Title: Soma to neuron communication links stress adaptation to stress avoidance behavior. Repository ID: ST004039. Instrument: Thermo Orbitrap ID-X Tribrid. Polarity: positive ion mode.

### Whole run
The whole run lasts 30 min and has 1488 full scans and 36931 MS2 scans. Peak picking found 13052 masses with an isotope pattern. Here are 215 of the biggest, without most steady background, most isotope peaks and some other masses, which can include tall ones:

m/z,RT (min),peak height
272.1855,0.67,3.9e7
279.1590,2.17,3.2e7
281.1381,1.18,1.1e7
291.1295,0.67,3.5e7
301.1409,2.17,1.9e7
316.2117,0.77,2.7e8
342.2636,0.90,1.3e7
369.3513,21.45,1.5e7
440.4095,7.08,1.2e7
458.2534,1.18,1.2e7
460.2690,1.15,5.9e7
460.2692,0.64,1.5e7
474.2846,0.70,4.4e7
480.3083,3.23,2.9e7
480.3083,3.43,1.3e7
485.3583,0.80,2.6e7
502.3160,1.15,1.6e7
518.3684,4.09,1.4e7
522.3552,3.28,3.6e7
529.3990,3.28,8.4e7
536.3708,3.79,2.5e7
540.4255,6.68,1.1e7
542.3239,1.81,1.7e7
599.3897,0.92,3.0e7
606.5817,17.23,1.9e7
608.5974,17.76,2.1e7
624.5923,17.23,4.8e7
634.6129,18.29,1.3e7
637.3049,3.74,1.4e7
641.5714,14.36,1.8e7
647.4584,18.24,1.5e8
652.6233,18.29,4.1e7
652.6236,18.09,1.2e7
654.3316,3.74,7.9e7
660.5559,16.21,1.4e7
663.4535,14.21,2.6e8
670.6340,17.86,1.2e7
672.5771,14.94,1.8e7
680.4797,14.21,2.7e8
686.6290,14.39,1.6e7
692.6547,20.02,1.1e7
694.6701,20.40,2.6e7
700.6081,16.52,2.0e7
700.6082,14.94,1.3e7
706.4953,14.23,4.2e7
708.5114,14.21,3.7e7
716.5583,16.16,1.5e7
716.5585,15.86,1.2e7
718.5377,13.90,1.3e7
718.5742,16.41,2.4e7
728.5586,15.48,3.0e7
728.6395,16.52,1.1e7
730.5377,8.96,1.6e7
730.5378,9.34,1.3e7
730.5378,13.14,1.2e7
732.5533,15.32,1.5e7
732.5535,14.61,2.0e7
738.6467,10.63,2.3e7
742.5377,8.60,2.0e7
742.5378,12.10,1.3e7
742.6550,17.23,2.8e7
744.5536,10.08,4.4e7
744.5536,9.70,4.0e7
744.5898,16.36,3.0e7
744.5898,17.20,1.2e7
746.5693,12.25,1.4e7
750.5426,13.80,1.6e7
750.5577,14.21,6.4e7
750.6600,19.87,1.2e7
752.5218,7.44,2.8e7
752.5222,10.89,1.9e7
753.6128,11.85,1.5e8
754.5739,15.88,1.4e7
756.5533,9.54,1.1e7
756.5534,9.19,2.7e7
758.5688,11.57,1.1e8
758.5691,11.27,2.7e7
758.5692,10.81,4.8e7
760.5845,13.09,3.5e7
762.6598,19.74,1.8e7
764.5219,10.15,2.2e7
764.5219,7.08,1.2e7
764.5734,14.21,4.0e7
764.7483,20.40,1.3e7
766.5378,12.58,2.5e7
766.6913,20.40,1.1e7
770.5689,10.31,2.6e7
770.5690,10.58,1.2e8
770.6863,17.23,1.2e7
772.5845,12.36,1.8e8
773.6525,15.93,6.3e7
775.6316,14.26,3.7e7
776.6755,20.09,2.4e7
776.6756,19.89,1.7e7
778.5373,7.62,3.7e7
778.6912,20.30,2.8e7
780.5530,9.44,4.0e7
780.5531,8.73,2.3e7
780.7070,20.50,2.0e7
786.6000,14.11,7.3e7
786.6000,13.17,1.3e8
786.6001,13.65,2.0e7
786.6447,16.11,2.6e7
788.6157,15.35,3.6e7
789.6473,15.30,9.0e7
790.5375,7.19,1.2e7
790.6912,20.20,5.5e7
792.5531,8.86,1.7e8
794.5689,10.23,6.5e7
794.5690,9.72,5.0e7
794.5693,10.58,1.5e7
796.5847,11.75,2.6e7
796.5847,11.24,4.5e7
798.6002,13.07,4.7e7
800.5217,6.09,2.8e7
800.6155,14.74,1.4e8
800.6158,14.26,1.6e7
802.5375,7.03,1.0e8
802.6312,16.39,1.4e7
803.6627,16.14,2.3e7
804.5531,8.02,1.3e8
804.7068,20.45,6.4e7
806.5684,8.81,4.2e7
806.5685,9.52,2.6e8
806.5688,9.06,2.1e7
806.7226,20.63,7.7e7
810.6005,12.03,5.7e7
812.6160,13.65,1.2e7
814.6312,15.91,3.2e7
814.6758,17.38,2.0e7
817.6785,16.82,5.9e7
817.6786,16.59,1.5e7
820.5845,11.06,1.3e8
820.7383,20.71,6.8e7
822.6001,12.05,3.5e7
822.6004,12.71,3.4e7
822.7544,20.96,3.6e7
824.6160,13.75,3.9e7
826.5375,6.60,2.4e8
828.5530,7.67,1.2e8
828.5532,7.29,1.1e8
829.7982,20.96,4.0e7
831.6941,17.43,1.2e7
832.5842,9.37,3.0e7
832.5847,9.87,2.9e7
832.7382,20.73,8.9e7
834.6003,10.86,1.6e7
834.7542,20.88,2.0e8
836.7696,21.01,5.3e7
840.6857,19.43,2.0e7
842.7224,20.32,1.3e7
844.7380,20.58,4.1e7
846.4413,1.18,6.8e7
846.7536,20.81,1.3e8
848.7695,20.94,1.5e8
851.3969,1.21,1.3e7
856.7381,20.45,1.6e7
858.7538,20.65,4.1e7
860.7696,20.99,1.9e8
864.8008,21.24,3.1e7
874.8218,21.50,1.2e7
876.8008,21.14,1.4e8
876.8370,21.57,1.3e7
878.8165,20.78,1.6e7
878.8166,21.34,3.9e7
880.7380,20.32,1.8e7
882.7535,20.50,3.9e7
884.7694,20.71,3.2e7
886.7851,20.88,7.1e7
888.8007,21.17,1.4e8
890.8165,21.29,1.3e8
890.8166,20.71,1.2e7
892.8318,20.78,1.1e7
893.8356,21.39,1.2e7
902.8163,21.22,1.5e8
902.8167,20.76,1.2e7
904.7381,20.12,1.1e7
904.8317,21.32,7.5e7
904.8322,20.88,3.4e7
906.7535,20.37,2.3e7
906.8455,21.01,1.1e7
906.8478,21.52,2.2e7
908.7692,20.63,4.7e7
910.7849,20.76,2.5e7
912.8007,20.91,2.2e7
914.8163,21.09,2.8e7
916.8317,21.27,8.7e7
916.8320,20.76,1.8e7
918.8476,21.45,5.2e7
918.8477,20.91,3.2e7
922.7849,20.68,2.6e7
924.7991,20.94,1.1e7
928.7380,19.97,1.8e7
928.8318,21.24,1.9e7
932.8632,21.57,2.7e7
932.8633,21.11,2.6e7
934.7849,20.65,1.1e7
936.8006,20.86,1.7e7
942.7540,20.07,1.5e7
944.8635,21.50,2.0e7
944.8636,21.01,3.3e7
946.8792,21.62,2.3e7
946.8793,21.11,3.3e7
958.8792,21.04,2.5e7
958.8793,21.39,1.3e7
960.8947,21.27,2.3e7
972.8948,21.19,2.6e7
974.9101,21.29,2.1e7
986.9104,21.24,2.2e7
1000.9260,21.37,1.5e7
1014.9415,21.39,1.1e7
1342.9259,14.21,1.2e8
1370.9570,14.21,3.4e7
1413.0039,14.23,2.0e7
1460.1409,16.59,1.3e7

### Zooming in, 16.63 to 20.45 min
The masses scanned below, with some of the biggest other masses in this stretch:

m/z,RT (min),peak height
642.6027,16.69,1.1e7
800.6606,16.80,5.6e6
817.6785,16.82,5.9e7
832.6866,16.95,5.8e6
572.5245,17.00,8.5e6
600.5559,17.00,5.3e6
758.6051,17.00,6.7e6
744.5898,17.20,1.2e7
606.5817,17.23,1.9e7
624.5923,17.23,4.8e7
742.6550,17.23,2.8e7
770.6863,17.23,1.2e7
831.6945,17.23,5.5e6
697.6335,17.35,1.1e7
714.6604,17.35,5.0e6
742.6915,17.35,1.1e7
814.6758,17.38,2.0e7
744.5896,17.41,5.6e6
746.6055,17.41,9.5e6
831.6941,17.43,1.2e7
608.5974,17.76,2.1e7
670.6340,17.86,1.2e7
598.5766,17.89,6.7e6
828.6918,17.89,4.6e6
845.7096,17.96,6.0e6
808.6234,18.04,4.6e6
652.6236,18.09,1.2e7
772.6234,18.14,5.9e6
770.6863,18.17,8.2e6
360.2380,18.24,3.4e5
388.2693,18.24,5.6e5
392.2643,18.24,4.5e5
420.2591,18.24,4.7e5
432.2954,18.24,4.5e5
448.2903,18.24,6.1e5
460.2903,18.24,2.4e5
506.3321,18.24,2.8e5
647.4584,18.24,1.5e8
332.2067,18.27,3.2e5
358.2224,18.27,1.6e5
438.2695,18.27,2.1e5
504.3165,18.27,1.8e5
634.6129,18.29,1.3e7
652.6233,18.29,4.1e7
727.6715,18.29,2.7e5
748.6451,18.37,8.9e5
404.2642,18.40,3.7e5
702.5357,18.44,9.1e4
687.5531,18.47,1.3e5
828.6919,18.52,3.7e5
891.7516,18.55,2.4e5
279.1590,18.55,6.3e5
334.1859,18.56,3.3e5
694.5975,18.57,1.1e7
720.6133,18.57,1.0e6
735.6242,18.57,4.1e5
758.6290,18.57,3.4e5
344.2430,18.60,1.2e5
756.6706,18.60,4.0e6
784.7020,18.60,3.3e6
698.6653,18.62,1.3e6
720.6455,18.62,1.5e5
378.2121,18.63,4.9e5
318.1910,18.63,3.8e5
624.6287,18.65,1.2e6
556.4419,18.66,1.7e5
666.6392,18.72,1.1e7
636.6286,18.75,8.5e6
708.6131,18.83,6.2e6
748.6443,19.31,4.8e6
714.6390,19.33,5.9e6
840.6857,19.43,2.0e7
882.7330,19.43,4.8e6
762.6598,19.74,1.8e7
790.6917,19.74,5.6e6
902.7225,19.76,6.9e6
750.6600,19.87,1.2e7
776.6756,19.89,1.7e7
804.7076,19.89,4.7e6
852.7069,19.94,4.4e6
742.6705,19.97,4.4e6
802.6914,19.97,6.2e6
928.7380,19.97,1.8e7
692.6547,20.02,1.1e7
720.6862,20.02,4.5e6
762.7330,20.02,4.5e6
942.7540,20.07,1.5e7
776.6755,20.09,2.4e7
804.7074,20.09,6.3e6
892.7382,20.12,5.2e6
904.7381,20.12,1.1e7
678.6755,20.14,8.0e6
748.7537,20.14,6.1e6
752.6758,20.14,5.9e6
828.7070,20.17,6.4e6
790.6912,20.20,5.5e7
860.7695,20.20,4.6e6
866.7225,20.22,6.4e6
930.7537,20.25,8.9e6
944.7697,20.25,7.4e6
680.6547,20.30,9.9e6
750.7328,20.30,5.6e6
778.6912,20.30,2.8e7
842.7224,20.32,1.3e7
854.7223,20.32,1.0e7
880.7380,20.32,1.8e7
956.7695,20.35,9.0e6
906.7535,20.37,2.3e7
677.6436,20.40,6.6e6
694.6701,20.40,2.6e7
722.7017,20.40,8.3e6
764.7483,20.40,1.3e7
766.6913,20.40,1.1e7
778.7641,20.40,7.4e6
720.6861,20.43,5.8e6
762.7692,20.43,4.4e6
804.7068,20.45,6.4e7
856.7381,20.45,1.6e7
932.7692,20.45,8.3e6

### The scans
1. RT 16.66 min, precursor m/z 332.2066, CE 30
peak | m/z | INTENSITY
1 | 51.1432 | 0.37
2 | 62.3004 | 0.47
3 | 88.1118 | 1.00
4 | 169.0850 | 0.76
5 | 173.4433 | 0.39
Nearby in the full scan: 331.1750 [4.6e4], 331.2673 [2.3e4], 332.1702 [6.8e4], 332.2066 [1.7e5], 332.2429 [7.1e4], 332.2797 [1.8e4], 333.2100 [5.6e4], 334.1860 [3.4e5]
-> Ion formula probably C16H30NO6+. A better scan would help confirm this.
Peaks: 169.0850: C9H13O3+ (loss of C7H17NO3) | 88.1118: C5H14N+

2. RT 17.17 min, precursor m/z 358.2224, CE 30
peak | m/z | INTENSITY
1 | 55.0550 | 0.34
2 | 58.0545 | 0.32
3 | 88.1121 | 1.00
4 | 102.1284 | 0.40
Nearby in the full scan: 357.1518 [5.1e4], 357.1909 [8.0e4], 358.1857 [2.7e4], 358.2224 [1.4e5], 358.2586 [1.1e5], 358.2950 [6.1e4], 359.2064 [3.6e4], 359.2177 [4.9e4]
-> Ion formula probably C18H32NO6+. Another ion of the same compound would help confirm this. The spectrum may be mixed.
Peaks: 102.1284: C6H16N+ | 88.1121: C5H14N+ | 55.0550: C4H7+

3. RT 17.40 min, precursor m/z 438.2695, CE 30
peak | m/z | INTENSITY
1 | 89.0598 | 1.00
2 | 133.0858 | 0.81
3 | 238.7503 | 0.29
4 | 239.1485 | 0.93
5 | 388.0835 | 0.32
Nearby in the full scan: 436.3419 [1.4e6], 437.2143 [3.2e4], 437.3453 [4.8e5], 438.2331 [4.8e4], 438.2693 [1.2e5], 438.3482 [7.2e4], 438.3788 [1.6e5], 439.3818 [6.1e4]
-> Ion formula probably C20H40NO9+. The call may need more than this one scan. The spectrum may be mixed.
Peaks: 239.1485: C10H23O6+ (loss of C10H17NO3) | 133.0858: C6H13O3+ | 89.0598: C4H9O2+

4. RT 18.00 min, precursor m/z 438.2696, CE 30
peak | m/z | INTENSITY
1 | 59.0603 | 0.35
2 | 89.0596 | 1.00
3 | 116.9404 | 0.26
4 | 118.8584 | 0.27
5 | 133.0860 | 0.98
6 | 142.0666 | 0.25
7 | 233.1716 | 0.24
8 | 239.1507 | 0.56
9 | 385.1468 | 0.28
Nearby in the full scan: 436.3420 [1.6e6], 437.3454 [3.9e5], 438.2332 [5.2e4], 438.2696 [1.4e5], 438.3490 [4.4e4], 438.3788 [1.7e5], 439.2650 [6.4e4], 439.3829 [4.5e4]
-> Ion formula probably C20H40NO9+. The call may need more than this one scan. The spectrum may be mixed.
Peaks: 239.1507: C13H21NO3+• | 133.0860: C6H13O3+ | 89.0596: C4H9O2+

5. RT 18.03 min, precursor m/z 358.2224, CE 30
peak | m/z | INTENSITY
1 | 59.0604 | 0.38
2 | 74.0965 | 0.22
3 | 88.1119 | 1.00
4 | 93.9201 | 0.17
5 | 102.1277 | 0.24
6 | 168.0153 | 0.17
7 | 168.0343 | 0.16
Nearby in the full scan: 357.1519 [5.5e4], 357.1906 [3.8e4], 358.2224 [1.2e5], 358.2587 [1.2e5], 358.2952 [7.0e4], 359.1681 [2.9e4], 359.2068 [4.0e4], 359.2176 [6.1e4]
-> Ion formula probably C18H32NO6+. A better scan would help confirm this. The spectrum may be mixed.
Peaks: 102.1277: C6H16N+ | 88.1119: C5H14N+ | 74.0965: C4H12N+

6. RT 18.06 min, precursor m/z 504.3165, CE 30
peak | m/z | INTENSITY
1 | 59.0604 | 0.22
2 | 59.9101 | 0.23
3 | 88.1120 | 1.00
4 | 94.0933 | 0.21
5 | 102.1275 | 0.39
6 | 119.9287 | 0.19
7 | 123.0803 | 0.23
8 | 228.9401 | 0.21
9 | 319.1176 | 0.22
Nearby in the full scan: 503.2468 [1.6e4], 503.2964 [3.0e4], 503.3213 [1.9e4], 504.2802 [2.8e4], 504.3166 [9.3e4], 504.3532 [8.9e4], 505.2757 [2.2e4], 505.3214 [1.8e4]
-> Small ions: 123.0803 C8H11O+, 102.1275 C6H16N+, 88.1120 C5H14N+, 59.0604 C2H7N2+. Ranked ion formulas (unconfirmed): C25H46NO9+ 0.37. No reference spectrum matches. The spectrum may be mixed.

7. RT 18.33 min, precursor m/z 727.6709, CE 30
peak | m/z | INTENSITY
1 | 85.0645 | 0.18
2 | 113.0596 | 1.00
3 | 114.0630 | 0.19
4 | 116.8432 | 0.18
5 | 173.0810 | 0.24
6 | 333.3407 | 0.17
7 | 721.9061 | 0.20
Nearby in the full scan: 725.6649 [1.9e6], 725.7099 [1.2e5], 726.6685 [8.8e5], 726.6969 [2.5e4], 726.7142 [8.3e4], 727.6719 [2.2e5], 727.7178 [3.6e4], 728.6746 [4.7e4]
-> Small ions: 113.0596 C6H9O2+, 85.0645 C5H9O+. Ranked ion formulas (unconfirmed): C47H87N2O3+ 0.13. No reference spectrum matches.

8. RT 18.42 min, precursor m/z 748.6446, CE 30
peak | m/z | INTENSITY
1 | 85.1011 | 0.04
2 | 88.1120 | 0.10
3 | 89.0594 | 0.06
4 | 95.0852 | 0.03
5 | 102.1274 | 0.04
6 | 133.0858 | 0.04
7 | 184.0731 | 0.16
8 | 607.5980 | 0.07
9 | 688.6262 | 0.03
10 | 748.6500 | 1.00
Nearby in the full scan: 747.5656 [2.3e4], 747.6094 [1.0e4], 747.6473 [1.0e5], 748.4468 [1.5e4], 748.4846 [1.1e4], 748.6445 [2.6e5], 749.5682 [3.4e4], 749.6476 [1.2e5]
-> Small ions: 133.0858 C6H13O3+, 102.1274 C6H16N+, 95.0852 C7H11+, 89.0594 C4H9O2+, 88.1120 C5H14N+, 85.1011 C6H13+. Commonly read as 133.0858 (polyethylene glycol unit), 89.0594 (polyethylene glycol unit), though other structures fit. No confident formula. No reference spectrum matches.

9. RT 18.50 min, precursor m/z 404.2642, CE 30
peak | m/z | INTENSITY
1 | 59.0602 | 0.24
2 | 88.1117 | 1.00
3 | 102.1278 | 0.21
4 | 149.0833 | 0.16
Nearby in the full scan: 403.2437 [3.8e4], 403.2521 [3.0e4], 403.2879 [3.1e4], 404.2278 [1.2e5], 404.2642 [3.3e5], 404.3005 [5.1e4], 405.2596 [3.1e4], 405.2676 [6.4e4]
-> Ion formula probably C20H38NO7+. A better scan would help confirm this.
Peaks: 149.0833: C9H11NO+• | 102.1278: C6H16N+ | 88.1117: C5H14N+

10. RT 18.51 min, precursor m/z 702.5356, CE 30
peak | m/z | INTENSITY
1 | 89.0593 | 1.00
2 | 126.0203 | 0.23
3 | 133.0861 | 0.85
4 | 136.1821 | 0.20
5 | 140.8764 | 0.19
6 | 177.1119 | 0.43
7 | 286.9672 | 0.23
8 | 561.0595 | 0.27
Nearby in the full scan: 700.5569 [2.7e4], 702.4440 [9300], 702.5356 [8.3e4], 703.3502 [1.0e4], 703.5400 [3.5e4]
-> Ion C35H76NO12+, likely [M+NH4]+ of C35H72O12; structure open. Class: Organooxygen compounds.
Structure candidates for C35H72O12 [M+NH4]+, most likely first: CCCCCCCCCCCCCOCCOCCOCCOCCOCCOCCOCCOCCOCCOCCOCCO (0.49) | CC(C)CCCCCCCCCCOCCOCCOCCOCCOCCOCCOCCOCCOCCOCCOCCO (0.03) | other (0.48)
Peaks: 177.1119: C8H17O4+ | 133.0861: C6H13O3+ | 89.0593: C4H9O2+

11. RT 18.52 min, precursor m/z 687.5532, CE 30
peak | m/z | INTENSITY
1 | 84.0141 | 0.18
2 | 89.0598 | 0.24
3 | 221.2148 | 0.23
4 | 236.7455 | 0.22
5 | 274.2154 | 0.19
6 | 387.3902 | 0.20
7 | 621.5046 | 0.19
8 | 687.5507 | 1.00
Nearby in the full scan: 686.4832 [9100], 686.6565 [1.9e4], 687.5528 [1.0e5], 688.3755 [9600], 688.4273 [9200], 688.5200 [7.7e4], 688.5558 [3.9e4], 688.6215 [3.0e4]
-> Composition C41H76NaO6+; not identified further. A better scan would help confirm this.

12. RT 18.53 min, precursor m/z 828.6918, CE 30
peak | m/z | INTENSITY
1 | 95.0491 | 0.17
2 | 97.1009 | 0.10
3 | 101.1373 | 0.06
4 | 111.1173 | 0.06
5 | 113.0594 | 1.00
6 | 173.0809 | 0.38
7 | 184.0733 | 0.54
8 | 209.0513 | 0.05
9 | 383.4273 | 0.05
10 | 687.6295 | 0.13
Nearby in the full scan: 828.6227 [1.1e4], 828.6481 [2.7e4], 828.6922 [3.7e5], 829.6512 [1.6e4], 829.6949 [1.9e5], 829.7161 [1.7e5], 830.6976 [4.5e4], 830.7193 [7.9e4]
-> Small ions: 173.0809 C8H13O4+, 113.0594 C6H9O2+, 97.1009 C7H13+, 95.0491 C6H7O+. No confident formula. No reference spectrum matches.

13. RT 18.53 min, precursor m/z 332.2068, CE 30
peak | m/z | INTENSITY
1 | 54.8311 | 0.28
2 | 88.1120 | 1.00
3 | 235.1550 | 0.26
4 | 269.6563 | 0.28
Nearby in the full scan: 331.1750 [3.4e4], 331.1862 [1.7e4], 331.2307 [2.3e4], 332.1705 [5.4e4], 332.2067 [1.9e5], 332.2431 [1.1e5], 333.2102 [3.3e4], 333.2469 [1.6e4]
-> Ion formula probably C16H30NO6+. Another ion of the same compound would help confirm this.
Peaks: 88.1120: C5H14N+

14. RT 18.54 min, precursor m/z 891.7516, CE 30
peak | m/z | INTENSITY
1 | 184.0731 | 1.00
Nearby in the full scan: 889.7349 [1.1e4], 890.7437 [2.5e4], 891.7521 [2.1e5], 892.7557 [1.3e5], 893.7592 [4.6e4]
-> Ion formula probably C50H104N2O8P+. Class: Glycerophospholipids.
Peaks: 184.0731: C5H15NO4P+

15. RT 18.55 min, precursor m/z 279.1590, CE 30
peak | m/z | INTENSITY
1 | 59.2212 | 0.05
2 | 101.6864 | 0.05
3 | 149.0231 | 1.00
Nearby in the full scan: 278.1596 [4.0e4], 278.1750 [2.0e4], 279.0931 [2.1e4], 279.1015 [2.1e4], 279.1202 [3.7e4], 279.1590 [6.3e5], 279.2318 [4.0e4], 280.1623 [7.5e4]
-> Composition C16H23O4+; not identified further. A better scan would help confirm this.
Structure candidates for C16H22O4 [M+H]+, most likely first: Dibutyl phthalate, CCCCOC(=O)c1ccccc1C(=O)OCCCC (0.23) | Octyl hydrogen phthalate, CCCCCCCCOC(=O)c1ccccc1C(=O)O (0.04) | Diisobutyl phthalate, CC(C)COC(=O)c1ccccc1C(=O)OCC(C)C (0.04) | other (0.69)
Peaks: 149.0231: C8H5O3+ (loss of C8H18O)

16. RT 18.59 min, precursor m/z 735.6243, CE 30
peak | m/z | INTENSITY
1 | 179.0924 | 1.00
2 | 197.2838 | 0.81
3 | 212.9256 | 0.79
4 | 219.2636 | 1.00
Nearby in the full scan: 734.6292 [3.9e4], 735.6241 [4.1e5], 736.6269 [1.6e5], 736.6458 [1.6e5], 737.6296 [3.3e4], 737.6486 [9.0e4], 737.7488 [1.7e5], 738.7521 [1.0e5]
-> Ion formula probably C44H83N2O6+. Another ion of the same compound would help confirm this. Some main peaks are unassigned, so the spectrum may be mixed.

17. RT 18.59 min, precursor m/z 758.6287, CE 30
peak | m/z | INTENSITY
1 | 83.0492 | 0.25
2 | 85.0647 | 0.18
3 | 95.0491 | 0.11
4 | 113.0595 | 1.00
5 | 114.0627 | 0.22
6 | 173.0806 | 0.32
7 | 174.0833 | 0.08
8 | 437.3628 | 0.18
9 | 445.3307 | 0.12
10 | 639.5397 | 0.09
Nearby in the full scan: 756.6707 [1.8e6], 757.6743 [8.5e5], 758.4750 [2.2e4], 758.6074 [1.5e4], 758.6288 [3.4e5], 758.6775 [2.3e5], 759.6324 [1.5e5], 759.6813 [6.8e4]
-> Ion formula probably C47H84NO6+.
Peaks: 445.3307: C28H45O4+ | 437.3628: C27H49O4+ | 173.0806: C8H13O4+ | 113.0595: C6H9O2+ | 95.0491: C6H7O+ | 85.0647: C5H9O+ | 83.0492: C5H7O+

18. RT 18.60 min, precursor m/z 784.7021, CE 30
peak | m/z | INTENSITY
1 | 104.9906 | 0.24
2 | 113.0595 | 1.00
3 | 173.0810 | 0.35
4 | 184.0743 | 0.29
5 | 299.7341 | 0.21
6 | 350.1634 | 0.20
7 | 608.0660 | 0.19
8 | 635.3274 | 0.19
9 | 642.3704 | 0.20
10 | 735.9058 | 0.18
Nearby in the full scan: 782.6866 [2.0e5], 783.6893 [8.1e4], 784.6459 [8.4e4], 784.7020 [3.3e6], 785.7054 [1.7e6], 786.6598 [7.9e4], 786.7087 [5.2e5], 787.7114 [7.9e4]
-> Small ions: 173.0810 C8H13O4+, 113.0595 C6H9O2+. No confident formula. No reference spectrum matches.

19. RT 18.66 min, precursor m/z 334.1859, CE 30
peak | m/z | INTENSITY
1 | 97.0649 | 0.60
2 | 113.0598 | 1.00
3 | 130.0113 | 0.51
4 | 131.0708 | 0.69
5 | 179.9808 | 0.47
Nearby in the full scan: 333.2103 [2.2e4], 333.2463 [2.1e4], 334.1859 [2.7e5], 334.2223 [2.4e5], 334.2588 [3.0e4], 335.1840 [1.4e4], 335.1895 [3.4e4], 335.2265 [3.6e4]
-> Ion formula probably C15H28NO7+. A better scan would help confirm this.
Peaks: 131.0708: C6H11O3+ | 113.0598: C6H9O2+ | 97.0649: C6H9O+

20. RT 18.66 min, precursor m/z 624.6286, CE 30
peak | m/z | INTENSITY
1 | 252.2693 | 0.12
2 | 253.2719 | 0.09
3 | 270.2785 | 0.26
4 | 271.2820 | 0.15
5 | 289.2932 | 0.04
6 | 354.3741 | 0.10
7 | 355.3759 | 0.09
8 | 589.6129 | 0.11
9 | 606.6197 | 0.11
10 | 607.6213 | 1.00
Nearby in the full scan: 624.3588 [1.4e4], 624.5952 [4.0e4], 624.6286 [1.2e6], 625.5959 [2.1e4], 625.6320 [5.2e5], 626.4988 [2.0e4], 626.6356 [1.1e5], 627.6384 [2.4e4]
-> Ion formula probably C40H82NO3+. A better scan would help confirm this.

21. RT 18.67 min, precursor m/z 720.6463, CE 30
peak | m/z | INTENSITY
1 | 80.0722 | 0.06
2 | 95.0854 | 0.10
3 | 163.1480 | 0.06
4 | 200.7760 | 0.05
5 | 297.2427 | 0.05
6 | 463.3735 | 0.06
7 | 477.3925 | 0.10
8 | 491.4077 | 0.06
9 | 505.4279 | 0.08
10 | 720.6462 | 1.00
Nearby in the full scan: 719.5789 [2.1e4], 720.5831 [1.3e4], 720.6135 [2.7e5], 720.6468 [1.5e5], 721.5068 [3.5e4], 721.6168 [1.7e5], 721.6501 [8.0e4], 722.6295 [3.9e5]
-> Composition C43H87NNaO5+; not identified further. Another ion of the same compound would help confirm this. The spectrum may be mixed.

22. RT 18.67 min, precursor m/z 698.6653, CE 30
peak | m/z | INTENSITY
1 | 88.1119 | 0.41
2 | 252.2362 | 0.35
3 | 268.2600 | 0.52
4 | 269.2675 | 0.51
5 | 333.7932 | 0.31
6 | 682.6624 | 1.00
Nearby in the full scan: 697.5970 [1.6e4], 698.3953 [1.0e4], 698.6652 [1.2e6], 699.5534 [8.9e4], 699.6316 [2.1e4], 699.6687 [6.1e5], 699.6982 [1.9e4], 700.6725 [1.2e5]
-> Ion formula probably C43H88NO5+. A better scan would help confirm this. Some main peaks are unassigned, so the spectrum may be mixed.

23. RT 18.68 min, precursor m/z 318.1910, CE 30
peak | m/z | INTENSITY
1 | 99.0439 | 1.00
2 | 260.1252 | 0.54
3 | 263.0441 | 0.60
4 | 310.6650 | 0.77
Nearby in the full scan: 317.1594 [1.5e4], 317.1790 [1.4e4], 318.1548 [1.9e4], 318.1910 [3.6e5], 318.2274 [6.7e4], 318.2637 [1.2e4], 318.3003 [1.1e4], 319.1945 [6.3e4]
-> Ion C15H28NO6+, likely [M+NH4]+ of C15H24O6; structure open. A better scan would help confirm this.
Peaks: 99.0439: C5H7O2+

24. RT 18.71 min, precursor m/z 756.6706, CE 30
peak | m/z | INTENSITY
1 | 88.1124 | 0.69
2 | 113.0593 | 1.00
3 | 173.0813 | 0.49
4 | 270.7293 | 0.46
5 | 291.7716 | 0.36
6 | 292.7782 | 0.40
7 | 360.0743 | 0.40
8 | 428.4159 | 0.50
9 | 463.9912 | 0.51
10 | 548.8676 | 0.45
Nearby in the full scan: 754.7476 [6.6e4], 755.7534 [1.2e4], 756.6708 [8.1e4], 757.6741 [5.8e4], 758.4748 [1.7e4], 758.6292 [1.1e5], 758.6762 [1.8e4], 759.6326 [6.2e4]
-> Ion formula probably C45H90NO7+. A better scan would help confirm this. Some main peaks are unassigned, so the spectrum may be mixed.

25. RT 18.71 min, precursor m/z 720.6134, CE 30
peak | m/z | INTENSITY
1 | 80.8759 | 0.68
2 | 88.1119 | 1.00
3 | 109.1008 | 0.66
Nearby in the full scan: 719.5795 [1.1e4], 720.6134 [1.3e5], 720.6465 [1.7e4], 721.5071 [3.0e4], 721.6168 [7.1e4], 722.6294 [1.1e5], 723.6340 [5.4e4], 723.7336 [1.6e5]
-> Composition C44H82NO6+; not identified further. Class: Glycerolipids. A better scan would help confirm this.
Peaks: 109.1008: C8H13+

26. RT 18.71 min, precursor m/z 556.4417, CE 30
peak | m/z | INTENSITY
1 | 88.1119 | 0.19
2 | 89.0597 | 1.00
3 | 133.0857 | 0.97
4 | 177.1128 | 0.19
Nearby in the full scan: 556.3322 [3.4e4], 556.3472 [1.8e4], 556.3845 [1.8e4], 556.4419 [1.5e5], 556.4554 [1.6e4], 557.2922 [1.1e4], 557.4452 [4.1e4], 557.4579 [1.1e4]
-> [M+NH4]+ of C28H58O9; probably Octaethylene glycol monododecyl ether, CCCCCCCCCCCCOCCOCCOCCOCCOCCOCCOCCOCCO or a near isomer.
Peaks: 133.0857: C6H13O3+ | 89.0597: C4H9O2+

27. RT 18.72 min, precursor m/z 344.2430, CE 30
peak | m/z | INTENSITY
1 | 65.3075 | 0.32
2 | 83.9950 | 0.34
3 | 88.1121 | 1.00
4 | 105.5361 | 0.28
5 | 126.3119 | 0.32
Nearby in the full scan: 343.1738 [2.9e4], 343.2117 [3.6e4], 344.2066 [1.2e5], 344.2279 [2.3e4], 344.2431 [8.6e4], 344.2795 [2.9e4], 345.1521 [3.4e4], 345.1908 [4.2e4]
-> Ion formula probably C18H34NO5+. A better scan would help confirm this. Some main peaks are unassigned, so the spectrum may be mixed. The spectrum may be mixed.

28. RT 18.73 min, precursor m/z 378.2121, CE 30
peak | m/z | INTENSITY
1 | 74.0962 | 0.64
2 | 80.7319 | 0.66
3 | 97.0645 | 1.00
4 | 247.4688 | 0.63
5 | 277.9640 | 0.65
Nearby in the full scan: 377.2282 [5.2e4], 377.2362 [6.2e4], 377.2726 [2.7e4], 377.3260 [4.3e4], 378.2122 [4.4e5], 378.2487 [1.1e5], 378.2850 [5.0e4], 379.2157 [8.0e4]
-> Composition C17H32NO8+; not identified further. A better scan would help confirm this. Some main peaks are unassigned, so the spectrum may be mixed.

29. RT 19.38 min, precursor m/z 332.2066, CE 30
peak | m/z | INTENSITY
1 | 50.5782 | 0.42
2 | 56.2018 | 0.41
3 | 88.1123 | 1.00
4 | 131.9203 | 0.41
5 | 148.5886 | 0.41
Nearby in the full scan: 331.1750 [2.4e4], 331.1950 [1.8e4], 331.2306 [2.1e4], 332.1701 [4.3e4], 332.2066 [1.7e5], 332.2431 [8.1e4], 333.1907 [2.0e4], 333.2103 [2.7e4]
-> Ion formula probably C16H30NO6+. A better scan would help confirm this. Some main peaks are unassigned, so the spectrum may be mixed.

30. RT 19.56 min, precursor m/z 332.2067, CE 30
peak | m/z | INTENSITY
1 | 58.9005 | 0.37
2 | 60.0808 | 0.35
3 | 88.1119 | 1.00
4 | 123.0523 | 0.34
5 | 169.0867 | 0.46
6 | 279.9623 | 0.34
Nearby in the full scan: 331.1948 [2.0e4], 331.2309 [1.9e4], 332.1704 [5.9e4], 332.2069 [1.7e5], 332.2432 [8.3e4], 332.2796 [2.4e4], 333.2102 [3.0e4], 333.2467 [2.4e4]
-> Ion formula probably C16H30NO6+. A better scan would help confirm this.
Peaks: 88.1119: C5H14N+ | 60.0808: C3H10N+

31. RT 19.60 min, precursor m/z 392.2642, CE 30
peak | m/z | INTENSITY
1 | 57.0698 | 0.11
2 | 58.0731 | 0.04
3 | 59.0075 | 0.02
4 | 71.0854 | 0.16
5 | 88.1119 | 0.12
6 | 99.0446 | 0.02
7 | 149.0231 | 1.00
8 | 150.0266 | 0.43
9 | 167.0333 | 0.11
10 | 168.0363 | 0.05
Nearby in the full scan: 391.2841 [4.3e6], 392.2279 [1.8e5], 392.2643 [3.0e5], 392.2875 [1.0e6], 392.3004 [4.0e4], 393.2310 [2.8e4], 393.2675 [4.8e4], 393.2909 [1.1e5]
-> Ion formula probably C19H38NO7+. Another ion of the same compound would help confirm this. The spectrum may be mixed.
Peaks: 167.0333: C8H7O4+ | 149.0231: C8H5O3+ | 88.1119: C5H14N+ | 71.0854: C5H11+ | 57.0698: C4H9+

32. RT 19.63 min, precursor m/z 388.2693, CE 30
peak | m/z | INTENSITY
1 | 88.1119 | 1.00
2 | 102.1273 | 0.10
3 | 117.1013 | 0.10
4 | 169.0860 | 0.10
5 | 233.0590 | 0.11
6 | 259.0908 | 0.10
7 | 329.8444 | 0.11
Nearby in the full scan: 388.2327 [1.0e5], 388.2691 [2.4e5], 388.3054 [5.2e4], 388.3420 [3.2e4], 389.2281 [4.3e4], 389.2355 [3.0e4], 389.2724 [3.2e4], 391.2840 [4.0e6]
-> Ion formula probably C20H38NO6+. A better scan would help confirm this.
Peaks: 169.0860: C9H13O3+ | 102.1273: C6H16N+ | 88.1119: C5H14N+

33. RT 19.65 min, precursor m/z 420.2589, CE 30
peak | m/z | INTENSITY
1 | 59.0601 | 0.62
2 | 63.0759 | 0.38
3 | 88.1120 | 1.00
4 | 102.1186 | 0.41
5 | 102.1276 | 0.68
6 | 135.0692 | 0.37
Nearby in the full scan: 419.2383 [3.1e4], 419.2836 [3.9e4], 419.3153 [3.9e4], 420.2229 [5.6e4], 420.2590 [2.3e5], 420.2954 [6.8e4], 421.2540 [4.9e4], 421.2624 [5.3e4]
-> Ion formula probably C20H38NO8+. A better scan would help confirm this.

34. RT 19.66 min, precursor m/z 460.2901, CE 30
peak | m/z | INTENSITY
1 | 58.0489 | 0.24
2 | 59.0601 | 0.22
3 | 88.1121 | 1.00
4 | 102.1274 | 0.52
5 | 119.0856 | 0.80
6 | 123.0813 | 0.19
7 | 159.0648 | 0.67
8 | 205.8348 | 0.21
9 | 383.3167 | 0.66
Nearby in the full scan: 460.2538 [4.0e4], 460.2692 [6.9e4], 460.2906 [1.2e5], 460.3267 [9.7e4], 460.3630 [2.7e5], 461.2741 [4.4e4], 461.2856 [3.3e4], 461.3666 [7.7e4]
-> Ranked ion formulas (unconfirmed): C23H42NO8+ 0.54. Under C23H42NO8+: assigned ions: 159.0648 C7H11O4+, 119.0856 C9H11+. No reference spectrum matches. The spectrum may be mixed.

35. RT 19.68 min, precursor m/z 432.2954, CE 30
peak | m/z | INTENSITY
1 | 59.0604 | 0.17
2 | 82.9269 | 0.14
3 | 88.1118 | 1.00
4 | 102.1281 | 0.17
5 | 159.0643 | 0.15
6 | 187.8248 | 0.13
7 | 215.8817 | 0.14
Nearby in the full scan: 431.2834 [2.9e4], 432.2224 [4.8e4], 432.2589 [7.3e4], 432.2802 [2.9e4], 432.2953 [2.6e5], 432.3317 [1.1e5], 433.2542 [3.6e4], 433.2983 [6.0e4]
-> Ion formula probably C22H42NO7+. A better scan would help confirm this. The spectrum may be mixed.
Peaks: 159.0643: C7H11O4+ | 102.1281: C6H16N+ | 88.1118: C5H14N+

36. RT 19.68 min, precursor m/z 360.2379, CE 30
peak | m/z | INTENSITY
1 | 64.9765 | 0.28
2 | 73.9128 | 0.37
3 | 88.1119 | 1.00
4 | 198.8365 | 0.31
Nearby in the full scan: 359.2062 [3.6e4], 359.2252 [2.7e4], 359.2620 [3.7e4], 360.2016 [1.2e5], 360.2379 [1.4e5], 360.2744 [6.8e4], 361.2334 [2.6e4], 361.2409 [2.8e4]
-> Ion formula probably C18H34NO6+. A better scan would help confirm this. The spectrum may be mixed.
Peaks: 88.1119: C5H14N+

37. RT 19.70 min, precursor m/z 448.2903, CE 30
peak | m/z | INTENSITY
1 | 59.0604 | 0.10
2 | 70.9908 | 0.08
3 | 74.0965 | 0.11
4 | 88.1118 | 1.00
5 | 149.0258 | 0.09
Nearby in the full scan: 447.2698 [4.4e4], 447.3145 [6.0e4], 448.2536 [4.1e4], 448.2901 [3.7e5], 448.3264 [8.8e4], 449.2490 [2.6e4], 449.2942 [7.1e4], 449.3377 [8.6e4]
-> Small ions: 88.1118 C5H14N+, 74.0965 C4H12N+, 59.0604 C2H7N2+. No confident formula. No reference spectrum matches.

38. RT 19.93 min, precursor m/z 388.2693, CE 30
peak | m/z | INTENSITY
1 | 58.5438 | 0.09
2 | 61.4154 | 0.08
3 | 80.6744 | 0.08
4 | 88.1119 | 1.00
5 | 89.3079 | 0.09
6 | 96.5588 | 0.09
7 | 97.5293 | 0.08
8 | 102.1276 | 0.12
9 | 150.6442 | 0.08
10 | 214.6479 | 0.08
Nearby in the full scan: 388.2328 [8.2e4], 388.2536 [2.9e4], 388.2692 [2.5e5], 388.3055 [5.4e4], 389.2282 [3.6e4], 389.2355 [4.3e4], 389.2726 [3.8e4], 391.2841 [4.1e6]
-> Ion formula probably C20H38NO6+. A better scan would help confirm this.
Peaks: 102.1276: C6H16N+ | 88.1119: C5H14N+

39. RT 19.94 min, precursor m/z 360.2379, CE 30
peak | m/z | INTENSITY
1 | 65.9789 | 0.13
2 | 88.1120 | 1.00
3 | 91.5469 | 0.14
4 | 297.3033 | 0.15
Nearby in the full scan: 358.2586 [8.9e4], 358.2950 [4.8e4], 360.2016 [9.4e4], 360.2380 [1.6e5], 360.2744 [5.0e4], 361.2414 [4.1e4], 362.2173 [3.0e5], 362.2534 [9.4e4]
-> Ion formula probably C18H34NO6+.
Peaks: 88.1120: C5H14N+

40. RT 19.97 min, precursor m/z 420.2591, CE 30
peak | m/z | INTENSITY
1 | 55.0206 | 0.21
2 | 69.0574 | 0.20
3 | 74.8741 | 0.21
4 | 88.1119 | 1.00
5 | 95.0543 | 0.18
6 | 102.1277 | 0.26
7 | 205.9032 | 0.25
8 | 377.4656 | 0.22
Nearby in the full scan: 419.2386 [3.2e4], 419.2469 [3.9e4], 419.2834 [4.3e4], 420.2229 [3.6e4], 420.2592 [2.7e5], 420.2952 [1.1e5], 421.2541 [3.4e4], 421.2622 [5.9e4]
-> Ion formula probably C20H38NO8+. A better scan would help confirm this.
Peaks: 102.1277: C6H16N+ | 88.1119: C5H14N+

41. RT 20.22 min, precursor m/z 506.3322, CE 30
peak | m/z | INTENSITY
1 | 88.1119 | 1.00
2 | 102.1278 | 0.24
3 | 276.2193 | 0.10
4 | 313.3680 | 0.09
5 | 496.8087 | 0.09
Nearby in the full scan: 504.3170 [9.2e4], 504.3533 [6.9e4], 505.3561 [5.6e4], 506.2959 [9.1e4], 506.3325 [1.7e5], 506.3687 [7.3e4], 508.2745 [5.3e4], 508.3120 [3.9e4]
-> Small ions: 102.1278 C6H16N+, 88.1119 C5H14N+. No confident formula. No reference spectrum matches.

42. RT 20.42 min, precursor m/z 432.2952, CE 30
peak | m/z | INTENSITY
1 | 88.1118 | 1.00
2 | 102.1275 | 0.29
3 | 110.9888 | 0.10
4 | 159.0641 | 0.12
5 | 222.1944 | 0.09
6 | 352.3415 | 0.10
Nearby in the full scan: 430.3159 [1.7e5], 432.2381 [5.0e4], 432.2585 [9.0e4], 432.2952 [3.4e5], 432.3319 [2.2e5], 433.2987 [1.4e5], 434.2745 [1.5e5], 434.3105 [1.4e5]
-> Ion formula probably C22H42NO7+. The spectrum may be mixed.
Structure candidates for C22H38O7 [M+NH4]+, most likely first: Ascorbyl palmitate, CCCCCCCCCCCCCCCC(=O)OCC(O)C1OC(=O)C(O)=C1O (0.14) | other (0.86)
Peaks: 159.0641: C7H11O4+ | 102.1275: C6H16N+ | 88.1118: C5H14N+

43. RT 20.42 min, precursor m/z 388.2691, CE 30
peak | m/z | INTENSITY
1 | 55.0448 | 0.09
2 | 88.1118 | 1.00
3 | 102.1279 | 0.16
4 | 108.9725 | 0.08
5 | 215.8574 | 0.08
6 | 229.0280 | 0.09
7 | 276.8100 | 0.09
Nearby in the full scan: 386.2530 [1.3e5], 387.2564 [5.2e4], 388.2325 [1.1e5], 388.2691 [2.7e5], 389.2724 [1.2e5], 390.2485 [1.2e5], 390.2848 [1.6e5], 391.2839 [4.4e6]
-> Ion formula probably C20H38NO6+. A better scan would help confirm this.
Peaks: 102.1279: C6H16N+ | 88.1118: C5H14N+

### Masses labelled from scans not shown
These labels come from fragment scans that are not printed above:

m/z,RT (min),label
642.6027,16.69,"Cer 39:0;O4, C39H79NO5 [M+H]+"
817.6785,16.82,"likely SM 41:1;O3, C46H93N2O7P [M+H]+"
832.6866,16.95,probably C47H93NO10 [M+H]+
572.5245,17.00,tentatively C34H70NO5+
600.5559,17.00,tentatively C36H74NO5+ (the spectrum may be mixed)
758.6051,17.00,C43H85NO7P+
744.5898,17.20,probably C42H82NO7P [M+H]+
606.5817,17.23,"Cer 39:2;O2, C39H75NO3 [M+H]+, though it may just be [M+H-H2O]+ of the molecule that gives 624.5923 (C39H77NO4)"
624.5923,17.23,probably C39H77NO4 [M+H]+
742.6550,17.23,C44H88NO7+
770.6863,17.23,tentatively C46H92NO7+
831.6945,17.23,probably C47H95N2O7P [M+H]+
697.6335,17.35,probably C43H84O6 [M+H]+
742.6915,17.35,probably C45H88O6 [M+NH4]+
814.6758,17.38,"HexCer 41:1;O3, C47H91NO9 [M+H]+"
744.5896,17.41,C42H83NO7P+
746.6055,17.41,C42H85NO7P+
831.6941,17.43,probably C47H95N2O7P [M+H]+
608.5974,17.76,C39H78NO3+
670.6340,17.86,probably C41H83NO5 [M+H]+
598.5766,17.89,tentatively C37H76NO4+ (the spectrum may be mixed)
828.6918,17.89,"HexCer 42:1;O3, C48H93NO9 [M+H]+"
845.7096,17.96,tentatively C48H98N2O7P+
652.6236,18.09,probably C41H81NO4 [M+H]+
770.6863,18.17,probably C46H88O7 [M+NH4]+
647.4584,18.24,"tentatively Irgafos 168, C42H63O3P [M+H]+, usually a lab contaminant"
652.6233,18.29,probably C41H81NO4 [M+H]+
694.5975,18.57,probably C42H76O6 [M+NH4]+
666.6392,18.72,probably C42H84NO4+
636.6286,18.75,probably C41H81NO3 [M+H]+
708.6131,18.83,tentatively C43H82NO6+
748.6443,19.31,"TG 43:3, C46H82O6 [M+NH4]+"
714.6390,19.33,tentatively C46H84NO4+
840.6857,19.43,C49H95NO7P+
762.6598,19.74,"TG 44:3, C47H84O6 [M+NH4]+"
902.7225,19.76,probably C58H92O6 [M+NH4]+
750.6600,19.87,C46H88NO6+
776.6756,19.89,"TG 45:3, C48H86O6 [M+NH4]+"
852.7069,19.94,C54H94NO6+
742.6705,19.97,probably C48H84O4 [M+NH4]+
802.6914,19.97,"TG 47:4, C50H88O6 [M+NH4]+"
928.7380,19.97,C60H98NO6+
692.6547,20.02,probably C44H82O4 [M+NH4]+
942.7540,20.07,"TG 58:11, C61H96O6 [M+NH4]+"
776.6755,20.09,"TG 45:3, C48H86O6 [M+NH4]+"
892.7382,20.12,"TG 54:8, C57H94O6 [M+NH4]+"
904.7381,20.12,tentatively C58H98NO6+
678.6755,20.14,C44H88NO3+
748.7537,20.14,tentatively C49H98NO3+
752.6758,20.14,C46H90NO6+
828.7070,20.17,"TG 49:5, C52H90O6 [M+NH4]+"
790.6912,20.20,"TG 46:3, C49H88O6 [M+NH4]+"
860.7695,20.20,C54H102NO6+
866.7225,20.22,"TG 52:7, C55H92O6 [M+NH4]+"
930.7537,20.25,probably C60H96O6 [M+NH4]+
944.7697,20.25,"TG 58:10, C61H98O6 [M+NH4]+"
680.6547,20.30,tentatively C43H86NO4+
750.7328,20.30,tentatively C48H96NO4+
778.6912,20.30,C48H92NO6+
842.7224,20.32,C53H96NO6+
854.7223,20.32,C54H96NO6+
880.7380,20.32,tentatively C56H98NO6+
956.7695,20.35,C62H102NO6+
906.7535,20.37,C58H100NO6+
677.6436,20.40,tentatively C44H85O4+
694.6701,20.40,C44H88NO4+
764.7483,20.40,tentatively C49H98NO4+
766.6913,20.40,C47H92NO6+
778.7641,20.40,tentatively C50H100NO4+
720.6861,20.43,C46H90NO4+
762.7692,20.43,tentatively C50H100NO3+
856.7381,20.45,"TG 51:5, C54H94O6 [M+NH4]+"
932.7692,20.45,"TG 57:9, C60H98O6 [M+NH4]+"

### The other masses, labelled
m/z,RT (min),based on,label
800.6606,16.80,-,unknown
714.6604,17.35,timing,probably [M+NH4]+ of the molecule that gives 697.6335 (C43H84O6)
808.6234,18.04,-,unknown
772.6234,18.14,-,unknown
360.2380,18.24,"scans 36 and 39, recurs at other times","tentatively C18H34NO6+ (the spectrum may be mixed) (perhaps background, or a peak's tail)"
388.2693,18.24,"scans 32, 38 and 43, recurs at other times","tentatively C20H38NO6+ (perhaps background, or a peak's tail)"
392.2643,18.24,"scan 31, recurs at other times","tentatively C19H38NO7+ (the spectrum may be mixed) (perhaps background, or a peak's tail)"
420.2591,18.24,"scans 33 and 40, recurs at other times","tentatively C20H38NO8+ (perhaps background, or a peak's tail)"
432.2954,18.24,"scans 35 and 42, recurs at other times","tentatively C22H42NO7+ (the spectrum may be mixed) (perhaps background, or a peak's tail)"
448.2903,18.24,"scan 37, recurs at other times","unknown (perhaps background, or a peak's tail)"
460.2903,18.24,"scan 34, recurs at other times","unknown (perhaps background, or a peak's tail)"
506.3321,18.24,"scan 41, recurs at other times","unknown (perhaps background, or a peak's tail)"
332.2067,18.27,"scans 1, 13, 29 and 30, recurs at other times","tentatively C16H30NO6+ (perhaps background, or a peak's tail)"
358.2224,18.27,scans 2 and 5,tentatively C18H32NO6+ (the spectrum may be mixed)
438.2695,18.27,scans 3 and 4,tentatively C20H40NO9+ (the spectrum may be mixed)
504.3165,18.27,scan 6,unknown
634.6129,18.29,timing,probably [M+H-H2O]+ of the molecule that gives 652.6233 (C41H81NO4)
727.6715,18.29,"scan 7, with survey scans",probably an isotope peak of 725.6649
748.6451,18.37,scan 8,unknown
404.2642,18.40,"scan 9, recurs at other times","tentatively C20H38NO7+ (perhaps background, or a peak's tail)"
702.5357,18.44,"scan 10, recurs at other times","probably C35H72O12 [M+NH4]+ (perhaps background, or a peak's tail)"
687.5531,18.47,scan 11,probably C41H76NaO6+
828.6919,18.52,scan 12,unknown
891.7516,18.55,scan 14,tentatively C50H104N2O8P+
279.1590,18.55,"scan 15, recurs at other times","probably C16H23O4+ (perhaps background, or a peak's tail)"
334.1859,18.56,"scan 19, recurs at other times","tentatively C15H28NO7+ (perhaps background, or a peak's tail)"
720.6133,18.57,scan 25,probably C44H82NO6+
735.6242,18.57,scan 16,tentatively C44H83N2O6+ (the spectrum may be mixed)
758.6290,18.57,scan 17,tentatively C47H84NO6+
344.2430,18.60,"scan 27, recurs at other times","tentatively C18H34NO5+ (the spectrum may be mixed) (perhaps background, or a peak's tail)"
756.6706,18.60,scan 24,tentatively C45H90NO7+ (the spectrum may be mixed)
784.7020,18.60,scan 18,unknown
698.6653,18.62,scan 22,tentatively C43H88NO5+ (the spectrum may be mixed)
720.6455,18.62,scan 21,probably C43H87NNaO5+ (the spectrum may be mixed)
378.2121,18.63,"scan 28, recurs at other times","probably C17H32NO8+ (the spectrum may be mixed) (perhaps background, or a peak's tail)"
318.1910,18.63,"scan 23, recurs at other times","probably C15H24O6 [M+NH4]+ (perhaps background, or a peak's tail)"
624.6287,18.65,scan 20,tentatively C40H82NO3+
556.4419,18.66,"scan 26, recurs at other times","likely Octaethylene glycol monododecyl ether or an isomer, C28H58O9 [M+NH4]+, usually a lab contaminant (perhaps background, or a peak's tail)"
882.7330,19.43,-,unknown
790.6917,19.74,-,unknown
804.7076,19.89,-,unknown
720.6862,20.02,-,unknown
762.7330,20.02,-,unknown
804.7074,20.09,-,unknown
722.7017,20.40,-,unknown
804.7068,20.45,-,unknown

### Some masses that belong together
- At 17.35 min, 2 masses probably come from one molecule, C43H84O6: 697.6335 [M+H]+ and 714.6604 [M+NH4]+.
- At 18.29 min, 2 masses probably come from one molecule, C41H81NO4: 652.6233 [M+H]+ and 634.6129 [M+H-H2O]+.